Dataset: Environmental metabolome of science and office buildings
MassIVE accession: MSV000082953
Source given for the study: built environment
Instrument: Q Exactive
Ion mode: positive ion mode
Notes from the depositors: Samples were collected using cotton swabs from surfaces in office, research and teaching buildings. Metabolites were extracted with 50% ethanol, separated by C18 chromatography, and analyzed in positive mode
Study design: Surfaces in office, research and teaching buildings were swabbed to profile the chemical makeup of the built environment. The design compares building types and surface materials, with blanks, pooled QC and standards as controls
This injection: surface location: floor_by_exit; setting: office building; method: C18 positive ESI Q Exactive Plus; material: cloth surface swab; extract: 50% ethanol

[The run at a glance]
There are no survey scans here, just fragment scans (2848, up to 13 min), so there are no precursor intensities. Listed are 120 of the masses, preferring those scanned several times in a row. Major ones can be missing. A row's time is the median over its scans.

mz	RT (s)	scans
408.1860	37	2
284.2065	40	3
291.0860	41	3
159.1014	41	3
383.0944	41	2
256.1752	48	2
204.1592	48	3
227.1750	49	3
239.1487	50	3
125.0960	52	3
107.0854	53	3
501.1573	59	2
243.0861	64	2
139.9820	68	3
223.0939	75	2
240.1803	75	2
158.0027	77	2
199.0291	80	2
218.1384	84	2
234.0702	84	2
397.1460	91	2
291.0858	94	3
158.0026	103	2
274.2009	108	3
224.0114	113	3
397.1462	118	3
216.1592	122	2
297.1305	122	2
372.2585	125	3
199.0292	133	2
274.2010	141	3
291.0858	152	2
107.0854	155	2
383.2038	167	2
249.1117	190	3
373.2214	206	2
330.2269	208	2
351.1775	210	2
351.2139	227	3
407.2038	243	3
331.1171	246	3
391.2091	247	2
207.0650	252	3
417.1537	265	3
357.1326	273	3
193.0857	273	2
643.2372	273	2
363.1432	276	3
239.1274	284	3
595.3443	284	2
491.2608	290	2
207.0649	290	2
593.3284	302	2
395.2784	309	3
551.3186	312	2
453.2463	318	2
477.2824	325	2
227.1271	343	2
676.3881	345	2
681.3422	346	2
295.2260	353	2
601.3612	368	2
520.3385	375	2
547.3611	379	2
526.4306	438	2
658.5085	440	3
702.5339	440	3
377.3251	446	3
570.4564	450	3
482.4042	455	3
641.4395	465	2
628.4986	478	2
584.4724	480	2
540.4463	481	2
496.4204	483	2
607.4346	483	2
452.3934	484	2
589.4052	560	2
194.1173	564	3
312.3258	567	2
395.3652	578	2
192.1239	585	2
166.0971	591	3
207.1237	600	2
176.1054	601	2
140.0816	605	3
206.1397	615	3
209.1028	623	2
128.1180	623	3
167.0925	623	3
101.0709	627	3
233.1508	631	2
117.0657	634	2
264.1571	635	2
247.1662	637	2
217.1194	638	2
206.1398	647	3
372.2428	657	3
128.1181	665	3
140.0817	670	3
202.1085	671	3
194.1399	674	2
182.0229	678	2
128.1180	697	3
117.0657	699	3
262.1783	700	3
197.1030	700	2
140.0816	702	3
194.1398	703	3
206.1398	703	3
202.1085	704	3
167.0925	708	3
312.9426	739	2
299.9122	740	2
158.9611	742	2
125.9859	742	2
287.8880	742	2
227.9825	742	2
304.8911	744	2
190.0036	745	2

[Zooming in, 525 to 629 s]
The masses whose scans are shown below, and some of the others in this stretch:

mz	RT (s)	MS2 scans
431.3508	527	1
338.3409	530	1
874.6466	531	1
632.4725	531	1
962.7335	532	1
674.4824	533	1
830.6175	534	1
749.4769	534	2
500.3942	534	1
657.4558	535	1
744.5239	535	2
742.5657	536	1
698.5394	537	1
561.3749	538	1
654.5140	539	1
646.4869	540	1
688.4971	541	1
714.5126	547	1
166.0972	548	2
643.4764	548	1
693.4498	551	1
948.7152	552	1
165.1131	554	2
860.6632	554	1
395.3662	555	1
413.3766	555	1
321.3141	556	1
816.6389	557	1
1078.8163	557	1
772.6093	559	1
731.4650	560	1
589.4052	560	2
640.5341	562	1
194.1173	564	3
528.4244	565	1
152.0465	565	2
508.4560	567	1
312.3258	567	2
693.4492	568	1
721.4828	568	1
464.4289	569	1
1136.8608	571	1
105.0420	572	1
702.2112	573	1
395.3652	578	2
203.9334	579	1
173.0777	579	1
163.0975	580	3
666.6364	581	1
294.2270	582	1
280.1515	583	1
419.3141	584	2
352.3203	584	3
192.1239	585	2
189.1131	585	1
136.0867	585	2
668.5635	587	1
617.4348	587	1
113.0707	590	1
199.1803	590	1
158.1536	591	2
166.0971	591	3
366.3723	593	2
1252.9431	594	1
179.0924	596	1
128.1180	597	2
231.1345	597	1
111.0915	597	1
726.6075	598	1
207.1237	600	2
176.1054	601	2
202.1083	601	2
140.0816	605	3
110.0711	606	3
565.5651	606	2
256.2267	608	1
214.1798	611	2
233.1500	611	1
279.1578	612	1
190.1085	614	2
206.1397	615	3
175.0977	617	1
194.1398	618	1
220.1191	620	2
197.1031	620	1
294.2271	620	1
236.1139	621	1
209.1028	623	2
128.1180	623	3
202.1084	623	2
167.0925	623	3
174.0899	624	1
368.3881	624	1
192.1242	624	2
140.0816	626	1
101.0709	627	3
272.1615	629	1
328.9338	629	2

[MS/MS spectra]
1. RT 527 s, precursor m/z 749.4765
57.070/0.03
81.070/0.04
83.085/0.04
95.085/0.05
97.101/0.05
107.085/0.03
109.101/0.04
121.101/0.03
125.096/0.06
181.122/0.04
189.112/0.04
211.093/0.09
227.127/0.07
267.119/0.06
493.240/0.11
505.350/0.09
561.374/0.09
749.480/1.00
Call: Best ion formula, uncertain: C40H70NaO11+.
Annotated peaks:
  m/z 57.070 C4H9+
  m/z 81.070 C6H9+
  m/z 83.085 C6H11+
  m/z 95.085 C7H11+
  m/z 97.101 C7H13+
  m/z 107.085 C8H11+
  m/z 109.101 C8H13+
  m/z 121.101 C9H13+
  m/z 125.096 C8H13O+
  m/z 181.122 C11H17O2+
  m/z 189.112 C9H17O4+
  m/z 211.093 C9H16NaO4+
  m/z 227.127 C12H19O4+
  m/z 267.119 C12H20NaO5+
  m/z 493.240 C24H38NaO9+
  m/z 505.350 C28H50NaO6+
  m/z 561.374 C31H54NaO7+ (C9H16O4 lost)
  m/z 749.480 precursor

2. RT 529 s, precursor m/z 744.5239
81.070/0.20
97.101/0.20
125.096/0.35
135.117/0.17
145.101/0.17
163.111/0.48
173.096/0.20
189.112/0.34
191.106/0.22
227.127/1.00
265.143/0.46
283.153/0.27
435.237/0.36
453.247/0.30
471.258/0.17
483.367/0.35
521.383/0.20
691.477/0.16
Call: Best ion formula, uncertain: C40H74NO11+.
Annotated peaks:
  m/z 81.070 C6H9+
  m/z 97.101 C7H13+
  m/z 125.096 C8H13O+
  m/z 135.117 C10H15+
  m/z 145.101 C11H13+
  m/z 163.111 C11H15O+
  m/z 173.096 C12H13O+
  m/z 189.112 C9H17O4+
  m/z 191.106 C12H15O2+
  m/z 227.127 C12H19O4+
  m/z 265.143 C15H21O4+
  m/z 283.153 C15H23O5+
  m/z 471.258 C24H39O9+
  m/z 483.367 C28H51O6+
  m/z 521.383 C31H53O6+
  m/z 691.477 C40H67O9+ (2 H2O + NH3 lost)

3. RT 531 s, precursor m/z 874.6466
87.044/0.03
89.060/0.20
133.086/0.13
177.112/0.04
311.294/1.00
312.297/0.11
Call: C44H92NO15+; most likely C44H88O15 as [M+NH4]+. No structure assigned.
Annotated peaks:
  m/z 89.060 C4H9O2+
  m/z 133.086 C6H13O3+
  m/z 177.112 C8H17O4+
  m/z 311.294 C20H39O2+
Structure candidates for C44H88O15 [M+NH4]+, most likely first:
  CCCCCCCCCCCCCCCCCC(=O)OCCOCCOCCOCCOCCOCCOCCOCCOCCOCCOCCOCCOCCO (in silico) (0.22)
  something else (0.78)

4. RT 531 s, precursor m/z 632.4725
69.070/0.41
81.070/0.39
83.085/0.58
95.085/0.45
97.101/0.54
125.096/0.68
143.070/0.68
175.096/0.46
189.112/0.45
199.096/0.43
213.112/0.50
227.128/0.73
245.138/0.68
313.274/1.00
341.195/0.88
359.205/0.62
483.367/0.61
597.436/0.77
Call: Best ion formula, uncertain: C34H66NO9+.
Annotated peaks:
  m/z 69.070 C5H9+
  m/z 81.070 C6H9+
  m/z 83.085 C6H11+
  m/z 95.085 C7H11+
  m/z 97.101 C7H13+
  m/z 125.096 C8H13O+
  m/z 143.070 C7H11O3+
  m/z 175.096 C8H15O4+
  m/z 189.112 C9H17O4+
  m/z 199.096 C10H15O4+
  m/z 213.112 C11H17O4+
  m/z 227.128 C12H19O4+
  m/z 245.138 C12H21O5+
  m/z 313.274 C19H37O3+
  m/z 341.195 C18H29O6+
  m/z 359.205 C18H31O7+
  m/z 483.367 C28H51O6+ (C6H15NO3 lost)
  m/z 597.436 C34H61O8+ (H2O + NH3 lost)

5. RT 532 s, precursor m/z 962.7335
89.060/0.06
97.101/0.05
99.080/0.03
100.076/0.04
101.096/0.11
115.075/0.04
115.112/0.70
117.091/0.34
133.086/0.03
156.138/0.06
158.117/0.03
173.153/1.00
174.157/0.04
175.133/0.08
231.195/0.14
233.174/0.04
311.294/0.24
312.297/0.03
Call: Best ion formula, uncertain: C49H104NO16+.
Annotated peaks:
  m/z 89.060 C4H9O2+
  m/z 97.101 C7H13+
  m/z 101.096 C6H13O+
  m/z 115.112 C7H15O+
  m/z 117.091 C6H13O2+
  m/z 156.138 C9H18NO+
  m/z 173.153 C10H21O2+
  m/z 175.133 C9H19O3+
  m/z 231.195 C13H27O3+
  m/z 311.294 C20H39O2+
Structure candidates for C49H100O16 [M+NH4]+, most likely first:
  CCCCOCC(C)OCC(C)OCC(C)OCC(C)OCC(C)OCC(C)OCC(C)OCC(C)OCC(C)OCC(C)OCC(C)OCC(C)OCC(C)OCC(C)OCC(C)O (in silico) (0.13)
  something else (0.87)

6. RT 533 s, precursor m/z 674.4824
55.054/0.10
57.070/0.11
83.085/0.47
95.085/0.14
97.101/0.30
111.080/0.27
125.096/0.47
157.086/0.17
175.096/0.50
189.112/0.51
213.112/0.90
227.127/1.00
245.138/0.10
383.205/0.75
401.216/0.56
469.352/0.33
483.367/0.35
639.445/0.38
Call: Best ion formula, uncertain: C36H68NO10+.
Annotated peaks:
  m/z 55.054 C4H7+
  m/z 57.070 C4H9+
  m/z 83.085 C6H11+
  m/z 95.085 C7H11+
  m/z 97.101 C7H13+
  m/z 111.080 C7H11O+
  m/z 125.096 C8H13O+
  m/z 157.086 C8H13O3+
  m/z 175.096 C8H15O4+
  m/z 189.112 C9H17O4+
  m/z 213.112 C11H17O4+
  m/z 227.127 C12H19O4+
  m/z 245.138 C12H21O5+
  m/z 401.216 C20H33O8+
  m/z 469.352 C27H49O6+
  m/z 483.367 C28H51O6+ (C8H17NO4 lost)
  m/z 639.445 C36H63O9+ (H2O + NH3 lost)

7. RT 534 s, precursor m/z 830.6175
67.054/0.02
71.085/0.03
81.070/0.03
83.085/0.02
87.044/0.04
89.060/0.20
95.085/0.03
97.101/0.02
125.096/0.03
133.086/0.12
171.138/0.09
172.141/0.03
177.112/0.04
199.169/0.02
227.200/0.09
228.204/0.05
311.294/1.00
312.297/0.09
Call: Likely CCCCCCCCCCCCCCCCCC(=O)OCCOCCOCCOCCOCCOCCOCCOCCOCCOCCOCCOCCO or a close isomer (C42H84O14, [M+NH4]+).
Annotated peaks:
  m/z 89.060 C4H9O2+
  m/z 133.086 C6H13O3+
  m/z 171.138 C10H19O2+
  m/z 227.200 C14H27O2+
  m/z 311.294 C20H39O2+

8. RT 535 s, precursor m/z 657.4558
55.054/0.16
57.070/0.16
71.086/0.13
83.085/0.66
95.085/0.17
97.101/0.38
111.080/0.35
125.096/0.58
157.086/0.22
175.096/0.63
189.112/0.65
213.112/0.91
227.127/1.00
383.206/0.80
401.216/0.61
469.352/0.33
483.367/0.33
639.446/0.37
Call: Best ion formula, uncertain: C36H65O10+.
Annotated peaks:
  m/z 55.054 C4H7+
  m/z 57.070 C4H9+
  m/z 71.086 C5H11+
  m/z 83.085 C6H11+
  m/z 95.085 C7H11+
  m/z 97.101 C7H13+
  m/z 111.080 C7H11O+
  m/z 125.096 C8H13O+
  m/z 157.086 C8H13O3+
  m/z 175.096 C8H15O4+
  m/z 189.112 C9H17O4+
  m/z 213.112 C11H17O4+
  m/z 227.127 C12H19O4+
  m/z 383.206 C20H31O7+
  m/z 401.216 C20H33O8+
  m/z 469.352 C27H49O6+ (C9H16O4 lost)
  m/z 483.367 C28H51O6+ (C8H14O4 lost)
  m/z 639.446 C36H63O9+ (H2O lost)

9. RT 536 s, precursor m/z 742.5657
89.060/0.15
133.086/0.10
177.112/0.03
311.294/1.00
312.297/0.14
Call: Tentatively CCCCCCCCCCCCCCCCCC(=O)OCCOCCOCCOCCOCCOCCOCCOCCOCCOCCO or a related isomer (C38H76O12, [M+NH4]+). Likely class: Fatty Acyls.
Annotated peaks:
  m/z 89.060 C4H9O2+
  m/z 133.086 C6H13O3+
  m/z 311.294 C20H39O2+

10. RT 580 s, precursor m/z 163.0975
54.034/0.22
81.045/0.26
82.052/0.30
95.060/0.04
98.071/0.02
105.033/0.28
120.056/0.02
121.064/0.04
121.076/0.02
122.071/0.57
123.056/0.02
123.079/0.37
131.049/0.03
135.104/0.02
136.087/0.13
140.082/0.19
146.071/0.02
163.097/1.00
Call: Ion formula C8H11N4+; adduct and structure open.
Annotated peaks:
  m/z 54.034 C3H4N+ (C5H7N3 lost)
  m/z 81.045 C4H5N2+ (C4H6N2 lost)
  m/z 95.060 C5H7N2+ (C3H4N2 lost)
  m/z 98.071 C4H8N3+ (C4H3N lost)
  m/z 122.071 C6H8N3+ (C2H3N lost)
  m/z 123.079 C6H9N3+•
  m/z 136.087 C7H10N3+ (HCN lost)
  m/z 163.097 precursor

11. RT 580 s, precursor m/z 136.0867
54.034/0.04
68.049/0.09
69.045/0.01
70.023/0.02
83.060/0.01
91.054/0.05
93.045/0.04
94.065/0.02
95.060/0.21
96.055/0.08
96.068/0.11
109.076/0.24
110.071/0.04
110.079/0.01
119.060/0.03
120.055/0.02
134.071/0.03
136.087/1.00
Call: Ion formula C7H10N3+; adduct and structure open.
Annotated peaks:
  m/z 54.034 C3H4N+ (C4H6N2 lost)
  m/z 68.049 C4H6N+ (C3H4N2 lost)
  m/z 69.045 C3H5N2+ (C4H5N lost)
  m/z 83.060 C4H7N2+ (C3H3N lost)
  m/z 93.045 C5H5N2+ (C2H5N lost)
  m/z 94.065 C6H8N+ (CH2N2 lost)
  m/z 95.060 C5H7N2+ (C2H3N lost)
  m/z 96.055 C4H6N3+ (C3H4 lost)
  m/z 109.076 C6H9N2+ (HCN lost)
  m/z 110.071 C5H8N3+ (C2H2 lost)
  m/z 119.060 C7H7N2+ (NH3 lost)
  m/z 120.055 C6H6N3+ (CH4 lost)
  m/z 136.087 precursor

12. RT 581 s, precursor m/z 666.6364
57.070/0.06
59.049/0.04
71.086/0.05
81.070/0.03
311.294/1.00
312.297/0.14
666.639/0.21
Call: Ion formula C42H84NO4+; adduct and structure open. Likely class: Fatty Acyls.
Annotated peaks:
  m/z 57.070 C4H9+
  m/z 59.049 C3H7O+
  m/z 71.086 C5H11+
  m/z 311.294 C20H39O2+
  m/z 666.639 precursor
Structure candidates for C42H84NO4 [M]+, most likely first:
  dimethylbis[2-(octadecanoyloxy)ethyl]azanium, CCCCCCCCCCCCCCCCCC(=O)OCC[N+](C)(C)CCOC(=O)CCCCCCCCCCCCCCCCC (0.52)
  something else (0.48)

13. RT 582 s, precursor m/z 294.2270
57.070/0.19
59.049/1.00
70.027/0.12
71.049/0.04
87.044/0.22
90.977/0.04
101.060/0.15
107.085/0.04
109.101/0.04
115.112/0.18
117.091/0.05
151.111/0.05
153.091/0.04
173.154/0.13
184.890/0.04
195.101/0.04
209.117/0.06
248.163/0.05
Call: C14H32NO5+; most likely C14H28O5 as [M+NH4]+. No structure assigned.
Annotated peaks:
  m/z 57.070 C4H9+
  m/z 59.049 C3H7O+
  m/z 87.044 C4H7O2+
  m/z 101.060 C5H9O2+
  m/z 107.085 C8H11+
  m/z 109.101 C8H13+
  m/z 115.112 C7H15O+ (C7H17NO4 lost)
  m/z 117.091 C6H13O2+ (C8H19NO3 lost)
  m/z 151.111 C10H15O+
  m/z 153.091 C9H13O2+
  m/z 173.154 C10H21O2+ (C4H11NO3 lost)

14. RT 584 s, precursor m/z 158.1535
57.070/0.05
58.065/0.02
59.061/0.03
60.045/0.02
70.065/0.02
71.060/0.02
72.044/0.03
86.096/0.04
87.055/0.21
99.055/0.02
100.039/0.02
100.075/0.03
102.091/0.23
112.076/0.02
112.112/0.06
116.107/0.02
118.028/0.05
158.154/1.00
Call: C9H20NO+; most likely C9H19NO as [M+H]+. No structure assigned.
Annotated peaks:
  m/z 57.070 C4H9+ (C5H11NO lost)
  m/z 58.065 C3H8N+ (C6H12O lost)
  m/z 60.045 C2H6NO+ (C7H14 lost)
  m/z 70.065 C4H8N+ (C5H12O lost)
  m/z 72.044 C3H6NO+ (C6H14 lost)
  m/z 86.096 C5H12N+ (C4H8O lost)
  m/z 100.075 C5H10NO+ (C4H10 lost)
  m/z 102.091 C5H12NO+ (C4H8 lost)
  m/z 112.112 C7H14N+ (C2H6O lost)
  m/z 116.107 C6H14NO+ (C3H6 lost)
  m/z 158.154 precursor

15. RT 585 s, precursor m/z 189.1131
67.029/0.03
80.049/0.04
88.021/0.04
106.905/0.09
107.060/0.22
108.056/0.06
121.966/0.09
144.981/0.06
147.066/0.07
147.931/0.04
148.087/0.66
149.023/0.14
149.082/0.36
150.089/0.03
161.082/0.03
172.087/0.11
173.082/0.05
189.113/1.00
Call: Ion formula C10H13N4+; adduct and structure open.
Annotated peaks:
  m/z 67.029 C3H3N2+ (C7H10N2 lost)
  m/z 80.049 C5H6N+ (C5H7N3 lost)
  m/z 107.060 C6H7N2+ (C4H6N2 lost)
  m/z 108.056 C5H6N3+ (C5H7N lost)
  m/z 147.066 C7H7N4+ (C3H6 lost)
  m/z 148.087 C8H10N3+ (C2H3N lost)
  m/z 149.082 C7H9N4+ (C3H4 lost)
  m/z 161.082 C8H9N4+ (C2H4 lost)
  m/z 172.087 C10H10N3+ (NH3 lost)
  m/z 173.082 C9H9N4+ (CH4 lost)
  m/z 189.113 precursor

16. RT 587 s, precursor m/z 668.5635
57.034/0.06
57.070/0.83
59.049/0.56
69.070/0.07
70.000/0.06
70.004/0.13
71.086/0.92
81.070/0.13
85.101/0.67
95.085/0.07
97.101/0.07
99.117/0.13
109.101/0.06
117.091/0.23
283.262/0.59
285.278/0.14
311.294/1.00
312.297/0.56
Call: C36H78NO9+; most likely C36H74O9 as [M+NH4]+. No structure assigned.
Annotated peaks:
  m/z 57.034 C3H5O+
  m/z 57.070 C4H9+
  m/z 59.049 C3H7O+
  m/z 69.070 C5H9+
  m/z 71.086 C5H11+
  m/z 81.070 C6H9+
  m/z 85.101 C6H13+
  m/z 95.085 C7H11+
  m/z 97.101 C7H13+
  m/z 99.117 C7H15+
  m/z 109.101 C8H13+
  m/z 117.091 C6H13O2+
  m/z 283.262 C18H35O2+
  m/z 285.278 C18H37O2+
  m/z 311.294 C20H39O2+
Structure candidates for C36H74O9 [M+NH4]+, most likely first:
  CCCCCCCCCCCCOCC(C)OCC(C)OCC(C)OCC(C)OCC(C)OCC(C)OCC(C)OCC(C)O (in silico) (0.13)
  CCCCCCCCCCCCOC(C)COC(C)COC(C)COC(C)COC(C)COC(C)COC(C)COC(C)CO (0.13)
  CCCCCCCCCCCCCCOCC(C)OCC(C)OCC(C)OCC(C)OCC(C)OCC(C)OCCOCCO (0.04)
  something else (0.70)

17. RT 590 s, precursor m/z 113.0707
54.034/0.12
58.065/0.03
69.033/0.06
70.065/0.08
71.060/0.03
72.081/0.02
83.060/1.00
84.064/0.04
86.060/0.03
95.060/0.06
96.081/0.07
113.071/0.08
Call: Ion formula C5H9N2O+; adduct and structure open.
Annotated peaks:
  m/z 54.034 C3H4N+ (C2H5NO lost)
  m/z 69.033 C4H5O+ (CH4N2 lost)
  m/z 70.065 C4H8N+ (HNCO lost)
  m/z 83.060 C4H7N2+ (CH2O lost)
  m/z 95.060 C5H7N2+ (H2O lost)
  m/z 113.071 precursor

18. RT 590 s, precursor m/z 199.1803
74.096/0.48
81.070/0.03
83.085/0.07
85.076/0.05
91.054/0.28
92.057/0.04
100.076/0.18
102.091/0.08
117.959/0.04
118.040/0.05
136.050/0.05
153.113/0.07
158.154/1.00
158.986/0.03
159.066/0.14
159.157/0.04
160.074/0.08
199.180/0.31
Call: Ion formula C11H23N2O+; adduct and structure open.
Annotated peaks:
  m/z 74.096 C4H12N+ (C7H11NO lost)
  m/z 83.085 C6H11+ (C5H12N2O lost)
  m/z 85.076 C4H9N2+ (C7H14O lost)
  m/z 91.054 C7H7+
  m/z 100.076 C5H10NO+ (C6H13N lost)
  m/z 102.091 C5H12NO+ (C6H11N lost)
  m/z 158.154 C9H20NO+ (C2H3N lost)
  m/z 199.180 precursor

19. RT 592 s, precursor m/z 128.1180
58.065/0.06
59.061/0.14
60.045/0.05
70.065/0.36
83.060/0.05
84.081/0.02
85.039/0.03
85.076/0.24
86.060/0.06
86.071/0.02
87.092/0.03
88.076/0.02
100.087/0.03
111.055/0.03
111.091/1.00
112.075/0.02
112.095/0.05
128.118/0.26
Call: Ion formula C6H14N3+; adduct and structure open.
Annotated peaks:
  m/z 58.065 C3H8N+ (C3H6N2 lost)
  m/z 59.061 C2H7N2+ (C4H7N lost)
  m/z 70.065 C4H8N+ (C2H6N2 lost)
  m/z 83.060 C4H7N2+ (C2H7N lost)
  m/z 85.076 C4H9N2+ (C2H5N lost)
  m/z 111.091 C6H11N2+ (NH3 lost)
  m/z 128.118 precursor
Structure candidates for C6H13N3 [M+H]+, most likely first:
  2-(2-methyl-4,5-dihydroimidazol-1-yl)ethanamine, CC1=NCCN1CCN (0.10)
  something else (0.90)

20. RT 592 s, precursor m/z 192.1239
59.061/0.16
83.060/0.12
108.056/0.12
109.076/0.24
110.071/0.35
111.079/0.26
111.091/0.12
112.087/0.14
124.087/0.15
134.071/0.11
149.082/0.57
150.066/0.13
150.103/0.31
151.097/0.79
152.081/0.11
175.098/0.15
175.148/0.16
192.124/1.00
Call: Ion formula C9H14N5+; adduct and structure open.
Annotated peaks:
  m/z 59.061 C2H7N2+ (C7H7N3 lost)
  m/z 83.060 C4H7N2+ (C5H7N3 lost)
  m/z 108.056 C5H6N3+ (C4H8N2 lost)
  m/z 109.076 C6H9N2+ (C3H5N3 lost)
  m/z 110.071 C5H8N3+ (C4H6N2 lost)
  m/z 111.091 C6H11N2+ (C3H3N3 lost)
  m/z 112.087 C5H10N3+ (C4H4N2 lost)
  m/z 124.087 C6H10N3+ (C3H4N2 lost)
  m/z 134.071 C7H8N3+ (C2H6N2 lost)
  m/z 149.082 C7H9N4+ (C2H5N lost)
  m/z 150.103 C8H12N3+ (CH2N2 lost)
  m/z 151.097 C7H11N4+ (C2H3N lost)
  m/z 175.098 C9H11N4+ (NH3 lost)
  m/z 192.124 precursor

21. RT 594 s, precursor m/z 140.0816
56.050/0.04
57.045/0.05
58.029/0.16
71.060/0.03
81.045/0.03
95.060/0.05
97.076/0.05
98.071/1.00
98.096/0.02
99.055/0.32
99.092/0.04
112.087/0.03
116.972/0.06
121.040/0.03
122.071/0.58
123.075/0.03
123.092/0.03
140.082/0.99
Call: Ion formula C6H10N3O+; adduct and structure open.
Annotated peaks:
  m/z 57.045 C2H5N2+ (C4H5NO lost)
  m/z 58.029 C2H4NO+ (C4H6N2 lost)
  m/z 95.060 C5H7N2+ (CH3NO lost)
  m/z 97.076 C5H9N2+ (HNCO lost)
  m/z 98.071 C4H8N3+ (C2H2O lost)
  m/z 99.055 C4H7N2O+ (C2H3N lost)
  m/z 122.071 C6H8N3+ (H2O lost)
  m/z 140.082 precursor

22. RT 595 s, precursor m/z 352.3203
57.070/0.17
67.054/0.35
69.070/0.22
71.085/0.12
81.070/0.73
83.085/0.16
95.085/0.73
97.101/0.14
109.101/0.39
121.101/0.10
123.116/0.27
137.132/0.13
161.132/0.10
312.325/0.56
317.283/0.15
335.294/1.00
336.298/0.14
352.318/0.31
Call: Ion formula C22H42NO2+; adduct and structure open.
Annotated peaks:
  m/z 57.070 C4H9+
  m/z 67.054 C5H7+
  m/z 69.070 C5H9+
  m/z 71.085 C5H11+
  m/z 81.070 C6H9+
  m/z 83.085 C6H11+
  m/z 95.085 C7H11+
  m/z 97.101 C7H13+
  m/z 109.101 C8H13+
  m/z 121.101 C9H13+
  m/z 123.116 C9H15+
  m/z 137.132 C10H17+
  m/z 161.132 C12H17+
  m/z 317.283 C22H37O+ (H2O + NH3 lost)
  m/z 335.294 C22H39O2+ (NH3 lost)
  m/z 352.318 precursor

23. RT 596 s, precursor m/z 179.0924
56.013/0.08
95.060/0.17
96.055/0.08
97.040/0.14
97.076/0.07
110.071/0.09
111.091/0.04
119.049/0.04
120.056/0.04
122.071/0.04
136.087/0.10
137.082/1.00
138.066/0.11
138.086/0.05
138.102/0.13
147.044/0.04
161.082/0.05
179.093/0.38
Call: Ion formula C8H11N4O+; adduct and structure open.
Annotated peaks:
  m/z 56.013 C2H2NO+ (C6H9N3 lost)
  m/z 95.060 C5H7N2+ (C3H4N2O lost)
  m/z 96.055 C4H6N3+ (C4H5NO lost)
  m/z 97.040 C4H5N2O+ (C4H6N2 lost)
  m/z 97.076 C5H9N2+ (C3H2N2O lost)
  m/z 110.071 C5H8N3+ (C3H3NO lost)
  m/z 111.091 C6H11N2+ (C2N2O lost)
  m/z 120.056 C6H6N3+ (C2H5NO lost)
  m/z 136.087 C7H10N3+ (HNCO lost)
  m/z 137.082 C6H9N4+ (C2H2O lost)
  m/z 138.066 C6H8N3O+ (C2H3N lost)
  m/z 161.082 C8H9N4+ (H2O lost)
  m/z 179.093 precursor

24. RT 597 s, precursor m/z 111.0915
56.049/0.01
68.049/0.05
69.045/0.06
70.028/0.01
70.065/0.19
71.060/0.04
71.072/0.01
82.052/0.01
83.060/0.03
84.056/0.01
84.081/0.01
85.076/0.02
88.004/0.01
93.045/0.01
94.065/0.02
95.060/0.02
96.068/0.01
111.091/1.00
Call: Ion formula C6H11N2+; adduct and structure open.
Annotated peaks:
  m/z 56.049 C3H6N+ (C3H5N lost)
  m/z 68.049 C4H6N+ (C2H5N lost)
  m/z 69.045 C3H5N2+ (C3H6 lost)
  m/z 70.065 C4H8N+ (C2H3N lost)
  m/z 71.060 C3H7N2+ (C3H4 lost)
  m/z 83.060 C4H7N2+ (C2H4 lost)
  m/z 84.081 C5H10N+ (HCN lost)
  m/z 85.076 C4H9N2+ (C2H2 lost)
  m/z 94.065 C6H8N+ (NH3 lost)
  m/z 95.060 C5H7N2+ (CH4 lost)
  m/z 111.091 precursor

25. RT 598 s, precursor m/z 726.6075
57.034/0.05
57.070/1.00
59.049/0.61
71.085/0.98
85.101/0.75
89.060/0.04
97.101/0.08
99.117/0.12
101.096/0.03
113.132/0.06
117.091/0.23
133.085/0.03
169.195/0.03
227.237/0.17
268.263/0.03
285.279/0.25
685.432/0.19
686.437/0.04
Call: C39H84NO10+; most likely C39H80O10 as [M+NH4]+. No structure assigned.
Annotated peaks:
  m/z 57.034 C3H5O+
  m/z 57.070 C4H9+
  m/z 59.049 C3H7O+
  m/z 71.085 C5H11+
  m/z 85.101 C6H13+
  m/z 97.101 C7H13+
  m/z 99.117 C7H15+
  m/z 113.132 C8H17+
  m/z 117.091 C6H13O2+
  m/z 227.237 C15H31O+
  m/z 285.279 C18H37O2+
Structure candidates for C39H80O10 [M+NH4]+, most likely first:
  CCCCCCCCCCCCOCC(C)OCC(C)OCC(C)OCC(C)OCC(C)OCC(C)OCC(C)OCC(C)OCC(C)O (in silico) (0.13)
  CCCCCCCCCCCCOC(C)COC(C)COC(C)COC(C)COC(C)COC(C)COC(C)COC(C)COC(C)CO (0.10)
  something else (0.77)

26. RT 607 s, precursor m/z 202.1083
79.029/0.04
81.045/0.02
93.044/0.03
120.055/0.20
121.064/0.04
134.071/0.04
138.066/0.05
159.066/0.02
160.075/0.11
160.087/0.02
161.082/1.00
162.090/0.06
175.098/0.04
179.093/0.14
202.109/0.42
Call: Ion formula C10H12N5+; adduct and structure open.
Annotated peaks:
  m/z 120.055 C6H6N3+ (C4H6N2 lost)
  m/z 134.071 C7H8N3+ (C3H4N2 lost)
  m/z 160.075 C8H8N4+•
  m/z 161.082 C8H9N4+ (C2H3N lost)
  m/z 175.098 C9H11N4+ (HCN lost)
  m/z 202.109 precursor

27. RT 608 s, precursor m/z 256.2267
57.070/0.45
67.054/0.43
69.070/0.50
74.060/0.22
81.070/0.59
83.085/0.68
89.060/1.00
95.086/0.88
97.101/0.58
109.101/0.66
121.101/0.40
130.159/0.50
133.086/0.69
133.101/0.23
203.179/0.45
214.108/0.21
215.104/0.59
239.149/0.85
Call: Ion formula C15H30NO2+; adduct and structure open.
Annotated peaks:
  m/z 57.070 C4H9+ (C11H21NO2 lost)
  m/z 67.054 C5H7+ (C10H23NO2 lost)
  m/z 69.070 C5H9+ (C10H21NO2 lost)
  m/z 81.070 C6H9+ (C9H21NO2 lost)
  m/z 83.085 C6H11+ (C9H19NO2 lost)
  m/z 95.086 C7H11+ (C8H19NO2 lost)
  m/z 97.101 C7H13+ (C8H17NO2 lost)
  m/z 109.101 C8H13+ (C7H17NO2 lost)
  m/z 121.101 C9H13+
  m/z 133.101 C10H13+
  m/z 203.179 C15H23+ (2 H2O + NH3 lost)

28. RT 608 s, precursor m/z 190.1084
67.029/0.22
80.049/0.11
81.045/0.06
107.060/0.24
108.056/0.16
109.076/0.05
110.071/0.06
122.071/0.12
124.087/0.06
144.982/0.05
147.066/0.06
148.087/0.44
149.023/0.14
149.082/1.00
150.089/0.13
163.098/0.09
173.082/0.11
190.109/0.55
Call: Ion formula C9H12N5+; adduct and structure open.
Annotated peaks:
  m/z 67.029 C3H3N2+ (C6H9N3 lost)
  m/z 80.049 C5H6N+ (C4H6N4 lost)
  m/z 81.045 C4H5N2+ (C5H7N3 lost)
  m/z 107.060 C6H7N2+ (C3H5N3 lost)
  m/z 108.056 C5H6N3+ (C4H6N2 lost)
  m/z 109.076 C6H9N2+ (C3H3N3 lost)
  m/z 110.071 C5H8N3+ (C4H4N2 lost)
  m/z 122.071 C6H8N3+ (C3H4N2 lost)
  m/z 124.087 C6H10N3+ (C3H2N2 lost)
  m/z 147.066 C7H7N4+ (C2H5N lost)
  m/z 148.087 C8H10N3+ (CH2N2 lost)
  m/z 149.082 C7H9N4+ (C2H3N lost)
  m/z 150.089 C7H10N4+•
  m/z 163.098 C8H11N4+ (HCN lost)
  m/z 173.082 C9H9N4+ (NH3 lost)
  m/z 190.109 precursor

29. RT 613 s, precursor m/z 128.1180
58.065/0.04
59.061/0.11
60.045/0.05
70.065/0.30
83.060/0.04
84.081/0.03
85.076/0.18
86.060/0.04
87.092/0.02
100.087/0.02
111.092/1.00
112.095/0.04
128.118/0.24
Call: Ion formula C6H14N3+; adduct and structure open.
Annotated peaks:
  m/z 59.061 C2H7N2+ (C4H7N lost)
  m/z 70.065 C4H8N+ (C2H6N2 lost)
  m/z 83.060 C4H7N2+ (C2H7N lost)
  m/z 85.076 C4H9N2+ (C2H5N lost)
  m/z 111.092 C6H11N2+ (NH3 lost)
  m/z 128.118 precursor
Structure candidates for C6H13N3 [M+H]+, most likely first:
  2-(2-methyl-4,5-dihydroimidazol-1-yl)ethanamine, CC1=NCCN1CCN (0.10)
  something else (0.90)

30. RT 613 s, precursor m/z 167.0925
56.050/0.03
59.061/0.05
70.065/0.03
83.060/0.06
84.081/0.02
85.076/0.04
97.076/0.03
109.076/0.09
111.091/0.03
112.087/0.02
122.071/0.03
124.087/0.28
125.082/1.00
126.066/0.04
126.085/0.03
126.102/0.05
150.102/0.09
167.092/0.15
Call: C7H11N4O+; most likely C7H10N4O as [M+H]+. No structure assigned.
Annotated peaks:
  m/z 59.061 C2H7N2+ (C5H4N2O lost)
  m/z 83.060 C4H7N2+ (C3H4N2O lost)
  m/z 109.076 C6H9N2+ (CH2N2O lost)
  m/z 124.087 C6H10N3+ (HNCO lost)
  m/z 125.082 C5H9N4+ (C2H2O lost)
  m/z 167.092 precursor
Structure candidates for C7H10N4O [M+H]+, most likely first:
  CC(=O)Nc1nc(C)nc(C)n1 (in silico) (0.06)
  CC(=O)Nc1nnc(C)c(C)n1 (in silico) (0.05)
  N-[6-(methylamino)pyrimidin-4-yl]acetamide, CNc1cc(NC(C)=O)ncn1 (0.04)
  something else (0.85)

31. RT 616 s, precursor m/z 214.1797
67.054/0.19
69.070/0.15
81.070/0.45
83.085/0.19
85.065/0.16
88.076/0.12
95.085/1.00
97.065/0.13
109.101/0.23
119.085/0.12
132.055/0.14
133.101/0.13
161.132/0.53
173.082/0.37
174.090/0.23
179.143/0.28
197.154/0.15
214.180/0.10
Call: Ion formula C12H24NO2+; adduct and structure open.
Annotated peaks:
  m/z 67.054 C5H7+ (C7H17NO2 lost)
  m/z 69.070 C5H9+ (C7H15NO2 lost)
  m/z 81.070 C6H9+ (C6H15NO2 lost)
  m/z 83.085 C6H11+ (C6H13NO2 lost)
  m/z 85.065 C5H9O+ (C7H15NO lost)
  m/z 95.085 C7H11+ (C5H13NO2 lost)
  m/z 97.065 C6H9O+ (C6H15NO lost)
  m/z 109.101 C8H13+ (C4H11NO2 lost)
  m/z 119.085 C9H11+
  m/z 133.101 C10H13+
  m/z 161.132 C12H17+ (2 H2O + NH3 lost)
  m/z 179.143 C12H19O+ (H2O + NH3 lost)
  m/z 197.154 C12H21O2+ (NH3 lost)
  m/z 214.180 precursor

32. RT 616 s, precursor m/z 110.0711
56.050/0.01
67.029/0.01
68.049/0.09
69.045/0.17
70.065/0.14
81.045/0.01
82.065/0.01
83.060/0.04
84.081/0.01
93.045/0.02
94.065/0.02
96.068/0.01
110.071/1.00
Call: Ion formula C5H8N3+; adduct and structure open. May be an in-source fragment.
Annotated peaks:
  m/z 56.050 C3H6N+ (C2H2N2 lost)
  m/z 68.049 C4H6N+ (CH2N2 lost)
  m/z 69.045 C3H5N2+ (C2H3N lost)
  m/z 70.065 C4H8N+ (CN2 lost)
  m/z 81.045 C4H5N2+ (CH3N lost)
  m/z 83.060 C4H7N2+ (HCN lost)
  m/z 93.045 C5H5N2+ (NH3 lost)
  m/z 110.071 precursor

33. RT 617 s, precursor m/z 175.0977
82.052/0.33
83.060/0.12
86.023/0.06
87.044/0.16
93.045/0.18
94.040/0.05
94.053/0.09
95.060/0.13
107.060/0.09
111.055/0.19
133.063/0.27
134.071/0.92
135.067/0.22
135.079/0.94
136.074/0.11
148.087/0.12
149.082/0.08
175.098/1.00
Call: Ion formula C9H11N4+; adduct and structure open.
Annotated peaks:
  m/z 83.060 C4H7N2+ (C5H4N2 lost)
  m/z 93.045 C5H5N2+ (C4H6N2 lost)
  m/z 94.040 C4H4N3+ (C5H7N lost)
  m/z 95.060 C5H7N2+ (C4H4N2 lost)
  m/z 107.060 C6H7N2+ (C3H4N2 lost)
  m/z 133.063 C7H7N3+•
  m/z 134.071 C7H8N3+ (C2H3N lost)
  m/z 135.067 C6H7N4+ (C3H4 lost)
  m/z 135.079 C7H9N3+•
  m/z 148.087 C8H10N3+ (HCN lost)
  m/z 149.082 C7H9N4+ (C2H2 lost)
  m/z 175.098 precursor

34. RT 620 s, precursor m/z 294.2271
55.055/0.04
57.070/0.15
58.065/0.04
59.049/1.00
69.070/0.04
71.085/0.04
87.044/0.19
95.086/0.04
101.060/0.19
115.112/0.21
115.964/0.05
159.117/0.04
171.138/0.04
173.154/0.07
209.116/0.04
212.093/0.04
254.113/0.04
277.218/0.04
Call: C14H32NO5+; most likely C14H28O5 as [M+NH4]+. No structure assigned.
Annotated peaks:
  m/z 57.070 C4H9+
  m/z 59.049 C3H7O+
  m/z 87.044 C4H7O2+
  m/z 95.086 C7H11+
  m/z 101.060 C5H9O2+
  m/z 115.112 C7H15O+ (C7H17NO4 lost)

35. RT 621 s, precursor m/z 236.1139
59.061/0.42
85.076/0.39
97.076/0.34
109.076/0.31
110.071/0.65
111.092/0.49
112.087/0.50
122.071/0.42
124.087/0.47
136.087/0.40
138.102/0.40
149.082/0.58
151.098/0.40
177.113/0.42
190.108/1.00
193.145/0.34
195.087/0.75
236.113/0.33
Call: The ion is best explained as C10H14N5O2+.
Annotated peaks:
  m/z 59.061 C2H7N2+ (C8H7N3O2 lost)
  m/z 85.076 C4H9N2+ (C6H5N3O2 lost)
  m/z 97.076 C5H9N2+ (C5H5N3O2 lost)
  m/z 109.076 C6H9N2+ (C4H5N3O2 lost)
  m/z 110.071 C5H8N3+ (C5H6N2O2 lost)
  m/z 111.092 C6H11N2+ (C4H3N3O2 lost)
  m/z 112.087 C5H10N3+ (C5H4N2O2 lost)
  m/z 122.071 C6H8N3+ (C4H6N2O2 lost)
  m/z 124.087 C6H10N3+ (C4H4N2O2 lost)
  m/z 136.087 C7H10N3+ (C3H4N2O2 lost)
  m/z 138.102 C7H12N3+ (C3H2N2O2 lost)
  m/z 149.082 C7H9N4+ (C3H5NO2 lost)
  m/z 151.098 C7H11N4+ (C3H3NO2 lost)
  m/z 190.108 C9H12N5+ (CH2O2 lost)
  m/z 195.087 C8H11N4O2+ (C2H3N lost)
  m/z 236.113 precursor

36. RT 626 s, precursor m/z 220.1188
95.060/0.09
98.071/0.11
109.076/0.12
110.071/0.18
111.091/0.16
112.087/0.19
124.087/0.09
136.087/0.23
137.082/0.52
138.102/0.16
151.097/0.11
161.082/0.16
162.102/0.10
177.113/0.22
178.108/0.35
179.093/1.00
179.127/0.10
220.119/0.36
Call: Best ion formula, uncertain: C10H14N5O+.
Annotated peaks:
  m/z 95.060 C5H7N2+ (C5H7N3O lost)
  m/z 98.071 C4H8N3+ (C6H6N2O lost)
  m/z 109.076 C6H9N2+ (C4H5N3O lost)
  m/z 110.071 C5H8N3+ (C5H6N2O lost)
  m/z 111.091 C6H11N2+ (C4H3N3O lost)
  m/z 112.087 C5H10N3+ (C5H4N2O lost)
  m/z 124.087 C6H10N3+ (C4H4N2O lost)
  m/z 136.087 C7H10N3+ (C3H4N2O lost)
  m/z 137.082 C6H9N4+ (C4H5NO lost)
  m/z 138.102 C7H12N3+ (C3H2N2O lost)
  m/z 151.097 C7H11N4+ (C3H3NO lost)
  m/z 161.082 C8H9N4+ (C2H5NO lost)
  m/z 162.102 C9H12N3+ (CH2N2O lost)
  m/z 178.108 C8H12N5+ (C2H2O lost)
  m/z 179.093 C8H11N4O+ (C2H3N lost)
  m/z 220.119 precursor

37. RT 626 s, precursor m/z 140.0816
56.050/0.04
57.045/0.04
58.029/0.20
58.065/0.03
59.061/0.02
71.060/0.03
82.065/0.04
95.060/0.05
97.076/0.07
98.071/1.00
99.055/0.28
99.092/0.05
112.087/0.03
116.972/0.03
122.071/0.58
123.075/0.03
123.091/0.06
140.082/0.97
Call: C6H10N3O+; most likely C6H9N3O as [M+H]+. No structure assigned.
Annotated peaks:
  m/z 56.050 C3H6N+ (C3H4N2O lost)
  m/z 57.045 C2H5N2+ (C4H5NO lost)
  m/z 58.029 C2H4NO+ (C4H6N2 lost)
  m/z 95.060 C5H7N2+ (CH3NO lost)
  m/z 97.076 C5H9N2+ (HNCO lost)
  m/z 98.071 C4H8N3+ (C2H2O lost)
  m/z 99.055 C4H7N2O+ (C2H3N lost)
  m/z 122.071 C6H8N3+ (H2O lost)
  m/z 140.082 precursor

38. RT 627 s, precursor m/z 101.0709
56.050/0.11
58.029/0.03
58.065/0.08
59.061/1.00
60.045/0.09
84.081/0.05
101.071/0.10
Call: C4H9N2O+; most likely C4H8N2O as [M+H]+. No structure assigned.
Annotated peaks:
  m/z 56.050 C3H6N+ (CH3NO lost)
  m/z 58.065 C3H8N+ (HNCO lost)
  m/z 59.061 C2H7N2+ (C2H2O lost)
  m/z 60.045 C2H6NO+ (C2H3N lost)
  m/z 101.071 precursor

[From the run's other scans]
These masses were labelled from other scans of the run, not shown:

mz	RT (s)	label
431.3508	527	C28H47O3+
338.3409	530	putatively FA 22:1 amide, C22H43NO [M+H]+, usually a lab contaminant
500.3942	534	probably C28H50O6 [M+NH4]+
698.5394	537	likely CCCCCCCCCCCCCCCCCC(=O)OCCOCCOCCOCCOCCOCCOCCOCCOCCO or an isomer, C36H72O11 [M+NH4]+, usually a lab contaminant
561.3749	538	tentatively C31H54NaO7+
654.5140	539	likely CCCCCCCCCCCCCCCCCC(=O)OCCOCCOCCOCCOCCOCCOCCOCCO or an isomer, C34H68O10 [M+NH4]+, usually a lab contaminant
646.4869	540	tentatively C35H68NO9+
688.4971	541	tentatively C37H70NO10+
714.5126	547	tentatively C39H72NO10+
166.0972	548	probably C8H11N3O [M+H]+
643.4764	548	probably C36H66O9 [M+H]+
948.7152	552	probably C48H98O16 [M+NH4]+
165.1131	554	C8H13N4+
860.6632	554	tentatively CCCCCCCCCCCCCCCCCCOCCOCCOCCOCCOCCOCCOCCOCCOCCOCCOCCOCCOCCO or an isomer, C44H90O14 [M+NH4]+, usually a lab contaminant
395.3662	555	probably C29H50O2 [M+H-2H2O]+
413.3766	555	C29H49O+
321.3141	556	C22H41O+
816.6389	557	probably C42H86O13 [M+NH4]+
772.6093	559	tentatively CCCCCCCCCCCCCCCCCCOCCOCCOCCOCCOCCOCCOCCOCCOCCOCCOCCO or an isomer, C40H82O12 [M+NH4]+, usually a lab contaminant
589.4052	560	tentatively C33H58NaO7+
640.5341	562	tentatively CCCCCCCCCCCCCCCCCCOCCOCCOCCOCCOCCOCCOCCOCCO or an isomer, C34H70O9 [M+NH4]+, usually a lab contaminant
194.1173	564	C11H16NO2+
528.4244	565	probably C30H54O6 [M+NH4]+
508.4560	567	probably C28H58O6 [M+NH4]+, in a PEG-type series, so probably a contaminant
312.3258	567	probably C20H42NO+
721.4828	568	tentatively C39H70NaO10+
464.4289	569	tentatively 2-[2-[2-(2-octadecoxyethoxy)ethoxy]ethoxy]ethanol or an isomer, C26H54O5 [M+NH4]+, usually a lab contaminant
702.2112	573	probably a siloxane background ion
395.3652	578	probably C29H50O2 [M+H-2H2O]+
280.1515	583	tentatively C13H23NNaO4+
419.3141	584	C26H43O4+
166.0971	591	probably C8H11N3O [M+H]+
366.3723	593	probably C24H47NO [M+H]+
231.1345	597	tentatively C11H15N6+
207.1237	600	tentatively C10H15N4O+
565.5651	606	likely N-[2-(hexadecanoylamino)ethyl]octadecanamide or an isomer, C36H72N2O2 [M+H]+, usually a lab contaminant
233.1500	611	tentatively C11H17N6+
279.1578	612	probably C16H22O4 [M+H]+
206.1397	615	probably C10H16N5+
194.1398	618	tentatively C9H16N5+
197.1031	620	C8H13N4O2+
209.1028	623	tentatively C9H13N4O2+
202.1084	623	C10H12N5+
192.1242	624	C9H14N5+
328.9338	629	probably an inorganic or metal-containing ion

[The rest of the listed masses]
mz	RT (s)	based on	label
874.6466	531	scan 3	probably C44H88O15 [M+NH4]+
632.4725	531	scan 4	tentatively C34H66NO9+
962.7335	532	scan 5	tentatively C49H104NO16+
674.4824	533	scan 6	tentatively C36H68NO10+
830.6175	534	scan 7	likely CCCCCCCCCCCCCCCCCC(=O)OCCOCCOCCOCCOCCOCCOCCOCCOCCOCCOCCOCCO or an isomer, C42H84O14 [M+NH4]+, usually a lab contaminant
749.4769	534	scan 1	tentatively C40H70NaO11+
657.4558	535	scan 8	tentatively C36H65O10+
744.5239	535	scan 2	tentatively C40H74NO11+
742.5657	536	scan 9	tentatively CCCCCCCCCCCCCCCCCC(=O)OCCOCCOCCOCCOCCOCCOCCOCCOCCOCCO or an isomer, C38H76O12 [M+NH4]+, usually a lab contaminant
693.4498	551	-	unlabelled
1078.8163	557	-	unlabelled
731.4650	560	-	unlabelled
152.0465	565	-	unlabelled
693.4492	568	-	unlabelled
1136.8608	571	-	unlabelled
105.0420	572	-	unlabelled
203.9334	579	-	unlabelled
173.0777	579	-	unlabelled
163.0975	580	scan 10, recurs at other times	C8H11N4+ (perhaps background, or a peak's tail)
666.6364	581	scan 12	C42H84NO4+
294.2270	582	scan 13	probably C14H28O5 [M+NH4]+
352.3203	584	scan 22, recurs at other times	C22H42NO2+ (perhaps background, or a peak's tail)
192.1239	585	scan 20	C9H14N5+
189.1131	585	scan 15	C10H13N4+
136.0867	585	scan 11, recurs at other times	C7H10N3+ (perhaps background, or a peak's tail)
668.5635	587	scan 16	probably C36H74O9 [M+NH4]+
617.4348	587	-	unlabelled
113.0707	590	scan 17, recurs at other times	C5H9N2O+ (perhaps background, or a peak's tail)
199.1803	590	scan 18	C11H23N2O+
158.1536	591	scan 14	probably C9H19NO [M+H]+
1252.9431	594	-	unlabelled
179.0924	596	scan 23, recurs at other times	C8H11N4O+ (perhaps background, or a peak's tail)
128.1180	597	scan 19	C6H14N3+
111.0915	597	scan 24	C6H11N2+
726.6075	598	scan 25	probably C39H80O10 [M+NH4]+
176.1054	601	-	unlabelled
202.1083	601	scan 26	C10H12N5+
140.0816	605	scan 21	C6H10N3O+
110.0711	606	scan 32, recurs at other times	C5H8N3+ (perhaps background, or a peak's tail)
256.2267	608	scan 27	C15H30NO2+
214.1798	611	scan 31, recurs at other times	C12H24NO2+ (perhaps background, or a peak's tail)
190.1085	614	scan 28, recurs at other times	C9H12N5+ (perhaps background, or a peak's tail)
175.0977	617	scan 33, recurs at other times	C9H11N4+ (perhaps background, or a peak's tail)
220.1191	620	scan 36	tentatively C10H14N5O+
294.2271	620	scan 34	probably C14H28O5 [M+NH4]+
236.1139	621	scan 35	C10H14N5O2+
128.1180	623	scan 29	C6H14N3+
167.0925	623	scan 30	probably C7H10N4O [M+H]+
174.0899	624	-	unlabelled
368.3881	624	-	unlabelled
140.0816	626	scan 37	probably C6H9N3O [M+H]+
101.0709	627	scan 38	probably C4H8N2O [M+H]+
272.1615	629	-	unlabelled